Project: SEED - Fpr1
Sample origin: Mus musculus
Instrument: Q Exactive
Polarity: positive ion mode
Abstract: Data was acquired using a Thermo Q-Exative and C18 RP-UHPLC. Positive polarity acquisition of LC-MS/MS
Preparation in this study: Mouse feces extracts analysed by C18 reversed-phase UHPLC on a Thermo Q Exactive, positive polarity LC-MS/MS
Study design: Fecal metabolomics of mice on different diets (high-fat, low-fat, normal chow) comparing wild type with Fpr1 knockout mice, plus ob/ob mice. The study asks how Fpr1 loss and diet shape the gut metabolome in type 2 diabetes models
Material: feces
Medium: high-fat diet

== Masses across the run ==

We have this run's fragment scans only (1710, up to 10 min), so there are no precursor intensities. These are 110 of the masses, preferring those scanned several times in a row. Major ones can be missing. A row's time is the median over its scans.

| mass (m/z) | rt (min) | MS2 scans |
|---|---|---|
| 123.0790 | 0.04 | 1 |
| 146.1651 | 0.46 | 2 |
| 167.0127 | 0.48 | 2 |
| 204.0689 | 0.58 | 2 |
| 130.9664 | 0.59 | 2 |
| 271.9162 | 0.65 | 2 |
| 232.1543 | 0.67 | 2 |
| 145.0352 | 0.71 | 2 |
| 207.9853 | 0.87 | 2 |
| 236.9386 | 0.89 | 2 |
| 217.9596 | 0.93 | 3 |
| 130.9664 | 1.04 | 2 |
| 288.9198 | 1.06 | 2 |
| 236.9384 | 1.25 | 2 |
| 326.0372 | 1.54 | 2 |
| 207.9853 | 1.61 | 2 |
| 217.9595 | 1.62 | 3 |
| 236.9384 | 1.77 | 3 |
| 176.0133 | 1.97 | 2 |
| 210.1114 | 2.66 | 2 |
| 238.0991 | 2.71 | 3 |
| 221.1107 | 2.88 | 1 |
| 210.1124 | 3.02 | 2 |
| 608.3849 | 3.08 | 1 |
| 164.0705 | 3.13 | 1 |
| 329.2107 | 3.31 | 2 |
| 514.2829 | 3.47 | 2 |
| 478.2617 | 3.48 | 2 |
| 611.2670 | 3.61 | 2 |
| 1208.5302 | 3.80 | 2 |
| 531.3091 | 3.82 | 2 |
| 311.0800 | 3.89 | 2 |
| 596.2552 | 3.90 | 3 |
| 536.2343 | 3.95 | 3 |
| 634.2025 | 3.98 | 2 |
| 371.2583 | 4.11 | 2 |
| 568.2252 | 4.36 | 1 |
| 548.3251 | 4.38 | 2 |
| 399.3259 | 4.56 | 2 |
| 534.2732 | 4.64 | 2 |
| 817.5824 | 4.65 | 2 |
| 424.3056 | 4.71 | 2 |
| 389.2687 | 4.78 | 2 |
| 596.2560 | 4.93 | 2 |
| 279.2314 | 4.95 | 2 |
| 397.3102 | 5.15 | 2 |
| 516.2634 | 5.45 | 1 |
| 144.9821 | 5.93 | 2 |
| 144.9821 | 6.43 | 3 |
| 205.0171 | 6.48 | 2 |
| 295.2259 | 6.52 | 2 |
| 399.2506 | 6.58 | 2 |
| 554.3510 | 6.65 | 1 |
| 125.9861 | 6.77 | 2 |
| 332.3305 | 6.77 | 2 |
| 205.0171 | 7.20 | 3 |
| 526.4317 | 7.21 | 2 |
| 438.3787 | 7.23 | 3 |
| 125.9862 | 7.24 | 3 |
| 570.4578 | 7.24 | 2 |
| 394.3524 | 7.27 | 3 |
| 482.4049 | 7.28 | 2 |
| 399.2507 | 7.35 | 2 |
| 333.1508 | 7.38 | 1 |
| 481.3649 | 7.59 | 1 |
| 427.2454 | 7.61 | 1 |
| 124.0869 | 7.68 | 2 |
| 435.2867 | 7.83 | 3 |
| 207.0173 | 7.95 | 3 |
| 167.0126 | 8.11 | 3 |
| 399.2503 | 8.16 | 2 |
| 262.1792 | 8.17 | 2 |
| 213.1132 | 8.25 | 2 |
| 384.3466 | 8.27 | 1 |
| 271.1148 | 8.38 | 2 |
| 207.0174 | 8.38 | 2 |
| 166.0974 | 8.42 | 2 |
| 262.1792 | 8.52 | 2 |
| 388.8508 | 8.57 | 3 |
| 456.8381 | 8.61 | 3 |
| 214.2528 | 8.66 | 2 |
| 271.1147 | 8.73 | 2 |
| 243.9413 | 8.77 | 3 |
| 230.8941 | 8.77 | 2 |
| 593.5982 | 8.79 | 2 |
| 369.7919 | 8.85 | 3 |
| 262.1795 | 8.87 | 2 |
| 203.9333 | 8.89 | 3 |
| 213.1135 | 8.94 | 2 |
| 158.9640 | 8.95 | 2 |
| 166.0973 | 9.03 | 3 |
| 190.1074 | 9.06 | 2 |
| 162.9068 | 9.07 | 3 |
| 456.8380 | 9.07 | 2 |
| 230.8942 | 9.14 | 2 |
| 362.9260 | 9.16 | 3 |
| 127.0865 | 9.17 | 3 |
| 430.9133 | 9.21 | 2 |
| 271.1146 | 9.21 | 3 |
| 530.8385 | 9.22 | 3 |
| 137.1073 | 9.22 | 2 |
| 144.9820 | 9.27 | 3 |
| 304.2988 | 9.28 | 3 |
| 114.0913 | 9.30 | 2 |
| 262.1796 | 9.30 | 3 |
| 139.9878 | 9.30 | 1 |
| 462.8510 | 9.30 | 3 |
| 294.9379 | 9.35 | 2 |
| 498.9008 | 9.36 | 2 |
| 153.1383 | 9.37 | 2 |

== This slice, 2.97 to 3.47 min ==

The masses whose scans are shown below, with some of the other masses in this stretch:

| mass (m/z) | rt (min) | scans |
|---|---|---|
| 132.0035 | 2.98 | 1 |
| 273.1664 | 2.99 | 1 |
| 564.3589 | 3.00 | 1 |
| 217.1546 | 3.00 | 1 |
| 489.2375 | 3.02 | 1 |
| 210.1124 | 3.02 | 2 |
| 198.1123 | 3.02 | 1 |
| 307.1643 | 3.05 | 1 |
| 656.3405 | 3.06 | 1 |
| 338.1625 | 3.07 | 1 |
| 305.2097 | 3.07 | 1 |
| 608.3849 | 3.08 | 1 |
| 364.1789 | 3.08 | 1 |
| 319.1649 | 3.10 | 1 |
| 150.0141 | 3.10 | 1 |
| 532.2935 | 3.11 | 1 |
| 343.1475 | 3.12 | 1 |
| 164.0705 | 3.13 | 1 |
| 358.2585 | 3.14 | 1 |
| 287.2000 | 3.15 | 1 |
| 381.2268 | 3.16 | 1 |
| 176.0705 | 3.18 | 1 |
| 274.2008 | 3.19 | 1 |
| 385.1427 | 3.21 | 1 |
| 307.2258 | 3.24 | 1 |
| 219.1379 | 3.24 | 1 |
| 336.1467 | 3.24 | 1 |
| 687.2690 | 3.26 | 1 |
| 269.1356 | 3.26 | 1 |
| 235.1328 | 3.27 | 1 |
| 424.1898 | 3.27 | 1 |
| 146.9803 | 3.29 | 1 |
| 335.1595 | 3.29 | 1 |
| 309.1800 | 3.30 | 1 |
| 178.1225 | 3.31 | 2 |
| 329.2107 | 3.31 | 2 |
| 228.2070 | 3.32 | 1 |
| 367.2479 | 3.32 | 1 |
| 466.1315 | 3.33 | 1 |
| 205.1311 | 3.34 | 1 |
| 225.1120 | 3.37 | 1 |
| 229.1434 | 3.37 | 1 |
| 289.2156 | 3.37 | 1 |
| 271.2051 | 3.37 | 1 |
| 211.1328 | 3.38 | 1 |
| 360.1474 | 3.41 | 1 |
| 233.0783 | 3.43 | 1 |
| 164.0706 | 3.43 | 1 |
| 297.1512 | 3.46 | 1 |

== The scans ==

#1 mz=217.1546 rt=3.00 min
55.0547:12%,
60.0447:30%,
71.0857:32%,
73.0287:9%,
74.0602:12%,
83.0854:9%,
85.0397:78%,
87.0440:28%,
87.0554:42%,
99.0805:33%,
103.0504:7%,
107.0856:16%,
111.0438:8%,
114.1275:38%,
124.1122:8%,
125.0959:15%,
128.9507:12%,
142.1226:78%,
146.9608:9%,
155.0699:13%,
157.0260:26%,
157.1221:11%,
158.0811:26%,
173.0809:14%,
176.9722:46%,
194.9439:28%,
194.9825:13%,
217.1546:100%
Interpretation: C10H21N2O3+; most likely C10H20N2O3 as [M+H]+. No structure assigned. This scan alone may not settle the call. Estimated probability 0.83.
Assigned peaks: 55.0547: C4H7+; 60.0447: C2H6NO+; 71.0857: C5H11+; 73.0287: C3H5O2+; 74.0602: C3H8NO+; 83.0854: C6H11+; 85.0397: C3H5N2O+; 87.0440: C4H7O2+; 87.0554: C3H7N2O+; 99.0805: C6H11O+; 103.0504: C3H7N2O2+; 107.0856: C8H11+; 111.0438: C6H7O2+; 114.1275: C7H16N+; 124.1122: C8H14N+ (loss of C2H7NO3); 125.0959: C8H13O+ (loss of C2H8N2O2); 142.1226: C8H16NO+ (loss of C2H5NO2); 157.1221: C9H17O2+ (loss of CH4N2O); 158.0811: C7H12NO3+ (loss of C3H9N); 217.1546: C10H21N2O3+ precursor

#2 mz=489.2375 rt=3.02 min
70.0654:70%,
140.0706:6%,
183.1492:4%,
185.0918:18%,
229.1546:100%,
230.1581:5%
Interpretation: Composition C21H37N4O7S+; not identified further. Estimated probability 0.98.
Assigned peaks: 70.0654: C4H8N+; 140.0706: C7H10NO2+; 185.0918: C8H13N2O3+; 229.1546: C11H21N2O3+

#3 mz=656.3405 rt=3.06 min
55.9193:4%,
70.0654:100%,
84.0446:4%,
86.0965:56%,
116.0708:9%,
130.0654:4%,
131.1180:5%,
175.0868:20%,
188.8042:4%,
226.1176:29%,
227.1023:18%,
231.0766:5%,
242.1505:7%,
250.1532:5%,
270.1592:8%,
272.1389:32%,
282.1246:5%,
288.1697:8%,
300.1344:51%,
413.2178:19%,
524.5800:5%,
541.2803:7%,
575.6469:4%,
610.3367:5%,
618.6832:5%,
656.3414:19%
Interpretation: C32H46N7O8+; most likely C32H45N7O8 as [M+H]+. No structure assigned. Estimated probability 0.92. Class: Polypeptides.
Assigned peaks: 70.0654: C4H8N+; 84.0446: C4H6NO+; 86.0965: C5H12N+; 116.0708: C5H10NO2+; 131.1180: C6H15N2O+; 175.0868: C10H11N2O+; 226.1176: C8H14N6O2+•; 227.1023: C10H15N2O4+; 231.0766: C12H11N2O3+; 242.1505: C11H20N3O3+; 272.1389: C15H18N3O2+; 282.1246: C16H16N3O2+; 300.1344: C16H18N3O3+; 610.3367: C31H44N7O6+ (loss of CH2O2); 656.3414: C32H46N7O8+ precursor
Ranked candidates for C32H45N7O8 [M+H]+: CC(C)CC(NC(=O)C(Cc1c[nH]c2ccc(O)cc12)NC(=O)C1CCCN1)C(=O)NC(CCC(N)=O)C(=O)N1CCCC1C(=O)O (in silico): 11%; CCC(C)C(NC(=O)C(Cc1c[nH]c2ccc(O)cc12)NC(=O)C1CCCN1)C(=O)NC(CCC(N)=O)C(=O)N1CCCC1C(=O)O (in silico): 3%; none of these: 86%

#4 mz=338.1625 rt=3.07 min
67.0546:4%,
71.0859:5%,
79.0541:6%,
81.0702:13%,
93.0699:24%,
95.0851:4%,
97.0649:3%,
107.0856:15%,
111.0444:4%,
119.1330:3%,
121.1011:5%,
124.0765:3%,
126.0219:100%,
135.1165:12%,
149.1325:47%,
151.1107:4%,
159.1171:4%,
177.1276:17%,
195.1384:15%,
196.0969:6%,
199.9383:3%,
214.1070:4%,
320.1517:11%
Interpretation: C14H28NO6S+; most likely C14H27NO6S as [M+H]+. No structure assigned. Estimated probability 0.75.
Assigned peaks: 71.0859: C5H11+; 79.0541: C6H7+; 81.0702: C6H9+; 93.0699: C7H9+; 107.0856: C8H11+; 111.0444: C6H7O2+; 121.1011: C9H13+; 126.0219: C2H8NO3S+; 135.1165: C10H15+; 149.1325: C11H17+; 159.1171: C12H15+; 177.1276: C12H17O+; 195.1384: C12H19O2+; 214.1070: C10H16NO4+; 320.1517: C14H26NO5S+ (loss of H2O)

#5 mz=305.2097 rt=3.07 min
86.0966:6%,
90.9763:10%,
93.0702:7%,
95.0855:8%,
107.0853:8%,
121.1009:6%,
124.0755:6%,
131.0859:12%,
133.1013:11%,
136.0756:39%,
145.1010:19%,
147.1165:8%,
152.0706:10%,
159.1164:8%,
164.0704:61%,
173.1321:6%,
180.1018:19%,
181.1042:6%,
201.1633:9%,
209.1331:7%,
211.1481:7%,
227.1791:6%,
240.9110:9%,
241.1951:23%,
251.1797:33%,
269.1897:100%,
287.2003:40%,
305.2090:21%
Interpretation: Neutral losses: H2O to 287.2003, 2 H2O to 269.1897. Low-mass fragments fit 173.1321 C13H17+, 159.1164 C12H15+, 147.1165 C11H15+, 145.1010 C11H13+, 133.1013 C10H13+, 131.0859 C10H11+, 121.1009 C9H13+, 107.0853 C8H11+, 95.0855 C7H11+, 93.0702 C7H9+, 86.0966 C5H12N+.

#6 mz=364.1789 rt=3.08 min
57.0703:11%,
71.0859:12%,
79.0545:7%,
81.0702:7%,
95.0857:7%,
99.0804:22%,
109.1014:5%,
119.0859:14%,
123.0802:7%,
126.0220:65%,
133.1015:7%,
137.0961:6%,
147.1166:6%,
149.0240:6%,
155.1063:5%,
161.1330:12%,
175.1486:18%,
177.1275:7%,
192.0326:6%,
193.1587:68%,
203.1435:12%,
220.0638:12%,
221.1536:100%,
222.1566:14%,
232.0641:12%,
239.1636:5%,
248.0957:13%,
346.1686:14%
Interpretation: C16H30NO6S+; most likely C16H29NO6S as [M+H]+. No structure assigned. Estimated probability 0.91. Class: Fatty Acyls.
Assigned peaks: 57.0703: C4H9+; 71.0859: C5H11+; 79.0545: C6H7+; 81.0702: C6H9+; 95.0857: C7H11+; 99.0804: C6H11O+; 109.1014: C8H13+; 119.0859: C9H11+; 123.0802: C8H11O+; 126.0220: C2H8NO3S+; 133.1015: C10H13+; 137.0961: C9H13O+; 147.1166: C11H15+; 149.0240: C8H5O3+; 155.1063: C9H15O2+; 161.1330: C12H17+; 175.1486: C13H19+; 177.1275: C12H17O+; 192.0326: C6H10NO4S+; 193.1587: C13H21O+; 203.1435: C14H19O+; 220.0638: C8H14NO4S+; 221.1536: C14H21O2+; 232.0641: C9H14NO4S+; 239.1636: C14H23O3+; 248.0957: C10H18NO4S+; 346.1686: C16H28NO5S+ (loss of H2O)
Ranked candidates for C16H29NO6S [M+H]+: CCCCCC(=O)CCC(=O)CCCCC(=O)NCCS(=O)(=O)O (in silico): 15%; CCCCCC(=O)CCCC(=O)CCCC(=O)NCCS(=O)(=O)O (in silico): 3%; none of these: 82%

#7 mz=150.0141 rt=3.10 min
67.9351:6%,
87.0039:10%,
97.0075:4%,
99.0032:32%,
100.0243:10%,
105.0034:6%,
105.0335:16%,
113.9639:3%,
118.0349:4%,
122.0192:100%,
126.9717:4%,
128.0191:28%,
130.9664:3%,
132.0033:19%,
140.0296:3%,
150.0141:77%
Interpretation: Neutral losses: H2O to 132.0033, CO to 122.0192.

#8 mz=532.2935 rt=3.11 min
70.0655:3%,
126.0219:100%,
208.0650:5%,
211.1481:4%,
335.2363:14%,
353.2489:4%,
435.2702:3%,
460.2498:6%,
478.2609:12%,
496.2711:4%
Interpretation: C26H46NO8S+; most likely C26H45NO8S as [M+H]+. No structure assigned. Estimated probability 0.97. Class: Steroids and steroid derivatives.
Assigned peaks: 126.0219: C2H8NO3S+; 211.1481: C16H19+; 335.2363: C24H31O+; 478.2609: C26H40NO5S+ (loss of 3 H2O); 496.2711: C26H42NO6S+ (loss of 2 H2O)
Ranked candidates for C26H45NO8S [M+H]+: CC(CCC(=O)NCCS(=O)(=O)O)C1C(O)CC2C3C(O)C(O)C4CC(O)CCC4(C)C3CCC21C (in silico): 9%; CC(CCC(=O)NCCS(=O)(=O)O)C1CCC2C3C(O)CC4C(O)C(O)CCC4(C)C3CC(O)C12C: 7%; CC(CCC(=O)NCCS(=O)(=O)O)C1CCC2(O)C3C(O)CC4CC(O)CC(O)C4(C)C3CCC12C: 7%; none of these: 77%

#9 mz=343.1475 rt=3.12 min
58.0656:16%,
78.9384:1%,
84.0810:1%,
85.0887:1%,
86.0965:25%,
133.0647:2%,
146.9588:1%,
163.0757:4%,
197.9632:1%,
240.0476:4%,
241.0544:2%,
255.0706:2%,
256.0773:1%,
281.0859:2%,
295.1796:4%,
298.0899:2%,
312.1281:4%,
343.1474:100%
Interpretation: C19H23N2O2S+; most likely C19H22N2O2S as [M+H]+. No structure assigned. Estimated probability 0.91.
Assigned peaks: 58.0656: C3H8N+; 84.0810: C5H10N+; 86.0965: C5H12N+; 133.0647: C9H9O+; 163.0757: C10H11O2+; 240.0476: C14H10NOS+; 295.1796: C19H23N2O+ (loss of OS); 298.0899: C17H16NO2S+ (loss of C2H7N); 312.1281: C18H20N2OS+•; 343.1474: C19H23N2O2S+ precursor
Ranked candidates for C19H22N2O2S [M+H]+: CC(=O)c1ccc2c(c1)N(CCCN(C)C)c1ccccc1S2=O (in silico): 18%; none of these: 82%

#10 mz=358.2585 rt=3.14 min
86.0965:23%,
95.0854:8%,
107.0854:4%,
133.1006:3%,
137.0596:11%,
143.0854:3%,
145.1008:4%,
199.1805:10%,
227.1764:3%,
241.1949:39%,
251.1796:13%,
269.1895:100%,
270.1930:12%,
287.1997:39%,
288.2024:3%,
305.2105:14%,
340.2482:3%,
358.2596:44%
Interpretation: Formula only (level 4): C19H35NO5, [M+H]+.
Assigned peaks: 86.0965: C5H12N+; 95.0854: C7H11+; 137.0596: C8H9O2+; 145.1008: C11H13+; 241.1949: C18H25+; 269.1895: C19H25O+; 287.1997: C19H27O2+; 305.2105: C19H29O3+ (loss of 2 H2O + NH3); 358.2596: C19H36NO5+ precursor

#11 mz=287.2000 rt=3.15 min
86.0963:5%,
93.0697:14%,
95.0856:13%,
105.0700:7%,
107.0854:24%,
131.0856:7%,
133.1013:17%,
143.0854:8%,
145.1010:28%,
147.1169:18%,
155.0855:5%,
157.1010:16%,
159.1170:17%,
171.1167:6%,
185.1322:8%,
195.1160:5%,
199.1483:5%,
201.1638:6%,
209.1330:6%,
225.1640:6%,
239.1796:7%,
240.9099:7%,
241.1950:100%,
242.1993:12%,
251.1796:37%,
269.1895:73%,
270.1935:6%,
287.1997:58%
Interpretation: Composition C19H27O2+; not identified further. Estimated probability 0.98. Class: Steroids and steroid derivatives.
Assigned peaks: 93.0697: C7H9+; 95.0856: C7H11+; 105.0700: C8H9+; 107.0854: C8H11+; 131.0856: C10H11+; 133.1013: C10H13+; 143.0854: C11H11+; 145.1010: C11H13+; 147.1169: C11H15+; 155.0855: C12H11+; 157.1010: C12H13+; 159.1170: C12H15+; 171.1167: C13H15+; 185.1322: C14H17+; 199.1483: C15H19+ (loss of C4H8O2); 201.1638: C15H21+ (loss of C4H6O2); 209.1330: C16H17+; 225.1640: C17H21+ (loss of C2H6O2); 239.1796: C18H23+ (loss of CH4O2); 241.1950: C18H25+ (loss of CH2O2); 251.1796: C19H23+ (loss of 2 H2O); 269.1895: C19H25O+ (loss of H2O); 287.1997: C19H27O2+ precursor

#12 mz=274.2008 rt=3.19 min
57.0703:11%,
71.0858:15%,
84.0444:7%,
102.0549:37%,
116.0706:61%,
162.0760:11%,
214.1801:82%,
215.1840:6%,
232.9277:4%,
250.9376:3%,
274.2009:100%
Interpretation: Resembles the [M+H]+ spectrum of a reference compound (CCCCCCCCNC(CC(=O)O)C(=O)O, m/z 246.1700); the precursor differs by +C2H4. Formula C14H27NO4, [M+H]+. The link is tentative.
Assigned peaks: 57.0703: C4H9+; 71.0858: C5H11+; 84.0444: C4H6NO+; 102.0549: C4H8NO2+; 116.0706: C5H10NO2+; 162.0760: C6H12NO4+; 214.1801: C12H24NO2+ (loss of C2H4O2); 274.2009: C14H28NO4+ precursor

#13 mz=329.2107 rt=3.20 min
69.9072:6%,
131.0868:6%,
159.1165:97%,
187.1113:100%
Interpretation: Composition C21H29O3+; not identified further. Estimated probability 0.98.
Assigned peaks: 159.1165: C12H15+; 187.1113: C13H15O+
Ranked candidates for C21H28O3 [M+H]+: azamial A, C=C1CC=CC2(C)CCC(C(C=O)=CC=CC(C)(C)O)C1C(=O)C2: 7%; C=C(C)c1cc(CC(=O)CC2(C(=O)O)CCCCC2)c(C)cc1C: 4%; CCOC(=O)C1CCCC1C(=O)Cc1c(C)cc(C2CC2)cc1C: 3%; none of these: 86%

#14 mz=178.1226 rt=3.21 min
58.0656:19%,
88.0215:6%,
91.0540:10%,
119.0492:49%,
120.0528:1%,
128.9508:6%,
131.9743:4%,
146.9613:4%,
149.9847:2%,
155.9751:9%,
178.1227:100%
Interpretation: Composition C11H16NO+; not identified further. Estimated probability 1.00.
Assigned peaks: 58.0656: C3H8N+; 91.0540: C7H7+ (loss of C4H9NO); 119.0492: C8H7O+ (loss of C3H9N); 178.1227: C11H16NO+ precursor
Ranked candidates for C11H16NO [M]+: (2-formylphenyl)methyl-trimethylazanium, C[N+](C)(C)Cc1ccccc1C=O: 28%; trimethyl(phenacyl)azanium, C[N+](C)(C)CC(=O)c1ccccc1: 17%; (3-formylphenyl)methyl-trimethylazanium, C[N+](C)(C)Cc1cccc(C=O)c1: 11%; (4-formylphenyl)methyl-trimethylazanium, C[N+](C)(C)Cc1ccc(C=O)cc1: 7%; none of these: 37%

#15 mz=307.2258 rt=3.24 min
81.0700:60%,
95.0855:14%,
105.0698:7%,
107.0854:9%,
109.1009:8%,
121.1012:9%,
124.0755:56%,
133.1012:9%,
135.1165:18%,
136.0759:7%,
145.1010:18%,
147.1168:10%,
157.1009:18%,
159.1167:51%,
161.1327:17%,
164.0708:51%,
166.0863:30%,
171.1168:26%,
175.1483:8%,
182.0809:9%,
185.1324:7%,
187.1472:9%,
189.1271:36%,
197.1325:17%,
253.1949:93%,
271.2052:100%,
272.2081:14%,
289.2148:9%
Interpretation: C19H31O3+; most likely C19H30O3 as [M+H]+. No structure assigned. Estimated probability 0.93. Class: Steroids and steroid derivatives.
Assigned peaks: 81.0700: C6H9+; 95.0855: C7H11+; 105.0698: C8H9+; 107.0854: C8H11+; 109.1009: C8H13+; 121.1012: C9H13+; 133.1012: C10H13+; 135.1165: C10H15+; 145.1010: C11H13+; 147.1168: C11H15+; 157.1009: C12H13+; 159.1167: C12H15+; 161.1327: C12H17+; 175.1483: C13H19+; 187.1472: C14H19+; 189.1271: C13H17O+; 253.1949: C19H25+ (loss of 3 H2O); 271.2052: C19H27O+ (loss of 2 H2O)
Ranked candidates for C19H30O3 [M+H]+: CC12CC(O)C3C(CCC4CC(O)CCC43C)C1CCC2=O: 12%; Androstenetriol, CC12CCC(O)CC1=CCC1C2CCC2(C)C(O)C(O)CC12: 12%; 3beta,7alpha-dihydroxy-5alpha-androstan-17-one, CC12CCC3C(C(O)CC4CC(O)CCC43C)C1CCC2=O: 7%; CC12CCC(O)CC1=CCC1C2CCC2(C)C(O)CC(O)C12: 5%; CC12CCC3C(CC(O)C4CC(O)CCC43C)C1CCC2=O: 4%; none of these: 60%

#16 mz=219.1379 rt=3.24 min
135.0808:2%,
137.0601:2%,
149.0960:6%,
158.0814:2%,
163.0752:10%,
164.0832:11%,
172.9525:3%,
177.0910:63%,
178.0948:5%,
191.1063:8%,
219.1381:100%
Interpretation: Composition C14H19O2+; not identified further. Estimated probability 0.99.
Assigned peaks: 149.0960: C10H13O+ (loss of C4H6O); 163.0752: C10H11O2+ (loss of C4H8); 164.0832: C10H12O2+•; 177.0910: C11H13O2+ (loss of C3H6); 191.1063: C12H15O2+ (loss of C2H4); 219.1381: C14H19O2+ precursor
Ranked candidates for C14H18O2 [M+H]+: 2,2,7,7-tetramethyl-3,6-dihydrofuro[3,2-g][1]benzofuran, CC1(C)Cc2ccc3c(c2O1)OC(C)(C)C3: 24%; 2,2-dimethyl-7-(2-methylprop-2-enoxy)-3H-1-benzofuran, C=C(C)COc1cccc2c1OC(C)(C)C2: 17%; none of these: 59%

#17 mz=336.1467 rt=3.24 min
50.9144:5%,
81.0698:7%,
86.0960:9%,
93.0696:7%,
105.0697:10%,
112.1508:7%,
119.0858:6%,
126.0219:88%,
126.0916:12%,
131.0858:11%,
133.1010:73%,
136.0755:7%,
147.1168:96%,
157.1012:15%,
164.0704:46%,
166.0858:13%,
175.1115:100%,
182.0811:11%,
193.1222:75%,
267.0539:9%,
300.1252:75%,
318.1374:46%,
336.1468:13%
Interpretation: Ion formula probably C14H26NO6S+. Estimated probability 0.84.
Assigned peaks: 81.0698: C6H9+; 86.0960: C5H12N+; 93.0696: C7H9+; 105.0697: C8H9+; 119.0858: C9H11+; 126.0219: C2H8NO3S+; 126.0916: C7H12NO+; 131.0858: C10H11+; 133.1010: C10H13+; 136.0755: C8H10NO+; 147.1168: C11H15+; 157.1012: C12H13+; 164.0704: C9H10NO2+; 166.0858: C9H12NO2+; 175.1115: C12H15O+; 182.0811: C9H12NO3+; 193.1222: C12H17O2+; 318.1374: C14H24NO5S+ (loss of H2O); 336.1468: C14H26NO6S+ precursor

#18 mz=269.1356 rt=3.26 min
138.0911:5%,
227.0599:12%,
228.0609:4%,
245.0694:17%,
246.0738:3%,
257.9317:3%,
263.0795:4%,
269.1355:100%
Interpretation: Composition C12H22NaO5+; not identified further. Another ion of the same compound would help confirm this.

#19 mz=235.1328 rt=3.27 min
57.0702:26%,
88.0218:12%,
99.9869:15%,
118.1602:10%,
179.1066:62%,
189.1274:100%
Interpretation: Composition C14H19O3+; not identified further. Estimated probability 0.98.
Assigned peaks: 57.0702: C4H9+; 179.1066: C11H15O2+ (loss of C3H4O); 189.1274: C13H17O+ (loss of CH2O2)

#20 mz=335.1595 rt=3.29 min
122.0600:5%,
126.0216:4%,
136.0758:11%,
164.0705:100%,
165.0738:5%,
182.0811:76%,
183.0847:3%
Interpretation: Composition C17H23N2O5+; not identified further. Estimated probability 0.97.
Assigned peaks: 122.0600: C7H8NO+; 136.0758: C8H10NO+; 164.0705: C9H10NO2+; 182.0811: C9H12NO3+
Ranked candidates for C17H22N2O5 [M+H]+: CC(=O)c1c(C)[nH]c(C(=O)N2CC3COCCC3(C(=O)O)C2)c1C: 34%; none of these: 66%

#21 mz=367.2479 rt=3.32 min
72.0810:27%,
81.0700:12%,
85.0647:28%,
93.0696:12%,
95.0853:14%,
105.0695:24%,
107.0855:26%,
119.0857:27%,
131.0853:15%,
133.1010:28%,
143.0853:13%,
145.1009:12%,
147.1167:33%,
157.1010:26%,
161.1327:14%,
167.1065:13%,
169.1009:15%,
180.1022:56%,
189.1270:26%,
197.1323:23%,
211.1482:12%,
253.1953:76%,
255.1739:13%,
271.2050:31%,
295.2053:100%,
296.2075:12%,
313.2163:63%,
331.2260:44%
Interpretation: C21H35O5+; most likely C21H34O5 as [M+H]+. No structure assigned. Estimated probability 0.95.
Assigned peaks: 81.0700: C6H9+; 85.0647: C5H9O+; 93.0696: C7H9+; 95.0853: C7H11+; 105.0695: C8H9+; 107.0855: C8H11+; 119.0857: C9H11+; 131.0853: C10H11+; 133.1010: C10H13+; 143.0853: C11H11+; 145.1009: C11H13+; 147.1167: C11H15+; 157.1010: C12H13+; 161.1327: C12H17+; 167.1065: C10H15O2+; 169.1009: C13H13+; 189.1270: C13H17O+; 197.1323: C15H17+; 253.1953: C19H25+; 255.1739: C18H23O+; 271.2050: C19H27O+; 295.2053: C21H27O+; 313.2163: C21H29O2+ (loss of 3 H2O); 331.2260: C21H31O3+ (loss of 2 H2O)

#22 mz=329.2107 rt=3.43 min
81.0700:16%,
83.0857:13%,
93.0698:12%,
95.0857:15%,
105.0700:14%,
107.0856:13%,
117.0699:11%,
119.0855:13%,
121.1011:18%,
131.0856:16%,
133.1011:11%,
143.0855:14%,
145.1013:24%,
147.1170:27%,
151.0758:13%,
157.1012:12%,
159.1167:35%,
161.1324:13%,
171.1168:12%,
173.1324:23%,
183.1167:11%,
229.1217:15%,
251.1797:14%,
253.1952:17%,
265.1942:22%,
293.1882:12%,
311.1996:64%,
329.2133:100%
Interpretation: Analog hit: Gitoxigenin | CC12CCC(O)CC1CCC1C2CCC2(C)C(C3=CC(=O)OC3)C(O)CC12O | [M+H-H2O]+ | delta -44.0262 | -C2H4O. That gives C21H29O3+. The scaffold is a hypothesis.
Assigned peaks: 81.0700: C6H9+; 93.0698: C7H9+; 95.0857: C7H11+; 105.0700: C8H9+; 107.0856: C8H11+; 117.0699: C9H9+; 119.0855: C9H11+; 121.1011: C9H13+; 131.0856: C10H11+; 133.1011: C10H13+; 143.0855: C11H11+; 145.1013: C11H13+; 147.1170: C11H15+; 157.1012: C12H13+; 159.1167: C12H15+; 161.1324: C12H17+; 171.1168: C13H15+; 173.1324: C13H17+; 183.1167: C14H15+; 265.1942: C20H25+ (loss of CH2O2 + H2O); 311.1996: C21H27O2+ (loss of H2O); 329.2133: C21H29O3+ precursor

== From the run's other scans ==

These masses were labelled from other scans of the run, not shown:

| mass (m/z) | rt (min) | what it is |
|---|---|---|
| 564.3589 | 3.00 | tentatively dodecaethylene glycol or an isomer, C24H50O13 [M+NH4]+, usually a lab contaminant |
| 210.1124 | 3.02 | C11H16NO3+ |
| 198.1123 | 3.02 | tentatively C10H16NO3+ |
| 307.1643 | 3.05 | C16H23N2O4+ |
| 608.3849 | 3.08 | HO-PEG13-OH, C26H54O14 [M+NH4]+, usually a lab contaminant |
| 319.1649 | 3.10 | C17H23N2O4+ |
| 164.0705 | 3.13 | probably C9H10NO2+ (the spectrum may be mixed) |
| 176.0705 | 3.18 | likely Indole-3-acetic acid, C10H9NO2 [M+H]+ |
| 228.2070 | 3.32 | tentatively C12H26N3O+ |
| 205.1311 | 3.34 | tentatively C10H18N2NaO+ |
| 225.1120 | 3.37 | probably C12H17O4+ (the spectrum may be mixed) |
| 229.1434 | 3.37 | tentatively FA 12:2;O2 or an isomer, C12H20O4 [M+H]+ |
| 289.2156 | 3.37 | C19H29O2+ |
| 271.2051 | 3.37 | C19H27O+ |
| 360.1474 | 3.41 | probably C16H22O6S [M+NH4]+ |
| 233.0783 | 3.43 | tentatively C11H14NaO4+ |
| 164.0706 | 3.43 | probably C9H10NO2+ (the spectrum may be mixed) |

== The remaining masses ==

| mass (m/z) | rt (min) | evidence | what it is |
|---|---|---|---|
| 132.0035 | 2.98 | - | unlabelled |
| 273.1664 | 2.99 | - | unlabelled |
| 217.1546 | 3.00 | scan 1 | probably C10H20N2O3 [M+H]+ |
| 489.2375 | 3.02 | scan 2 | C21H37N4O7S+ |
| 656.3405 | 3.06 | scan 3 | probably C32H45N7O8 [M+H]+ |
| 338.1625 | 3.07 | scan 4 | probably C14H27NO6S [M+H]+ |
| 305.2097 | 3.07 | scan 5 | unlabelled |
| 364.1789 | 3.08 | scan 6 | probably C16H29NO6S [M+H]+ |
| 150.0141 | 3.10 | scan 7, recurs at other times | unlabelled (perhaps background, or a peak's tail) |
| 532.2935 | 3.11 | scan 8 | probably C26H45NO8S [M+H]+ |
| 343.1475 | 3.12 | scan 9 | probably C19H22N2O2S [M+H]+ |
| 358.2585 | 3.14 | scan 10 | probably C19H35NO5 [M+H]+ |
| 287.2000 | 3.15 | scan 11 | C19H27O2+ |
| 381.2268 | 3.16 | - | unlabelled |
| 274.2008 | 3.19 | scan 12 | probably C14H27NO4 [M+H]+ |
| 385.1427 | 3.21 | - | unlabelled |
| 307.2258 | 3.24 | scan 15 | probably C19H30O3 [M+H]+ |
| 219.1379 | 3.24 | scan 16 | C14H19O2+ |
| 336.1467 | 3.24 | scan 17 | tentatively C14H26NO6S+ |
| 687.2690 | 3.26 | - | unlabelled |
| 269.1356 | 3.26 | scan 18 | probably C12H22NaO5+ |
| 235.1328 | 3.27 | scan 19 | C14H19O3+ |
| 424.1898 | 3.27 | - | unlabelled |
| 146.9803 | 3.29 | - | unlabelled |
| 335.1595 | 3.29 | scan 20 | C17H23N2O5+ |
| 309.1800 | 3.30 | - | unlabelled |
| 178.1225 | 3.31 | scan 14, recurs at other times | C11H16NO+ (perhaps background, or a peak's tail) |
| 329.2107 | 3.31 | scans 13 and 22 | C21H29O3+ |
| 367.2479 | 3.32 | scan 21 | probably C21H34O5 [M+H]+ |
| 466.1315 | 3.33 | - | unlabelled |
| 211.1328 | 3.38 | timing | probably [M+H-H2O]+ of the molecule that gives 229.1434 (tentatively FA 12:2;O2 or an isomer) |
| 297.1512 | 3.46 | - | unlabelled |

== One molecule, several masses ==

- At 3.37 min, 2 masses probably come from one molecule, tentatively FA 12:2;O2 or an isomer (C12H20O4): 229.1434 [M+H]+ and 211.1328 [M+H-H2O]+.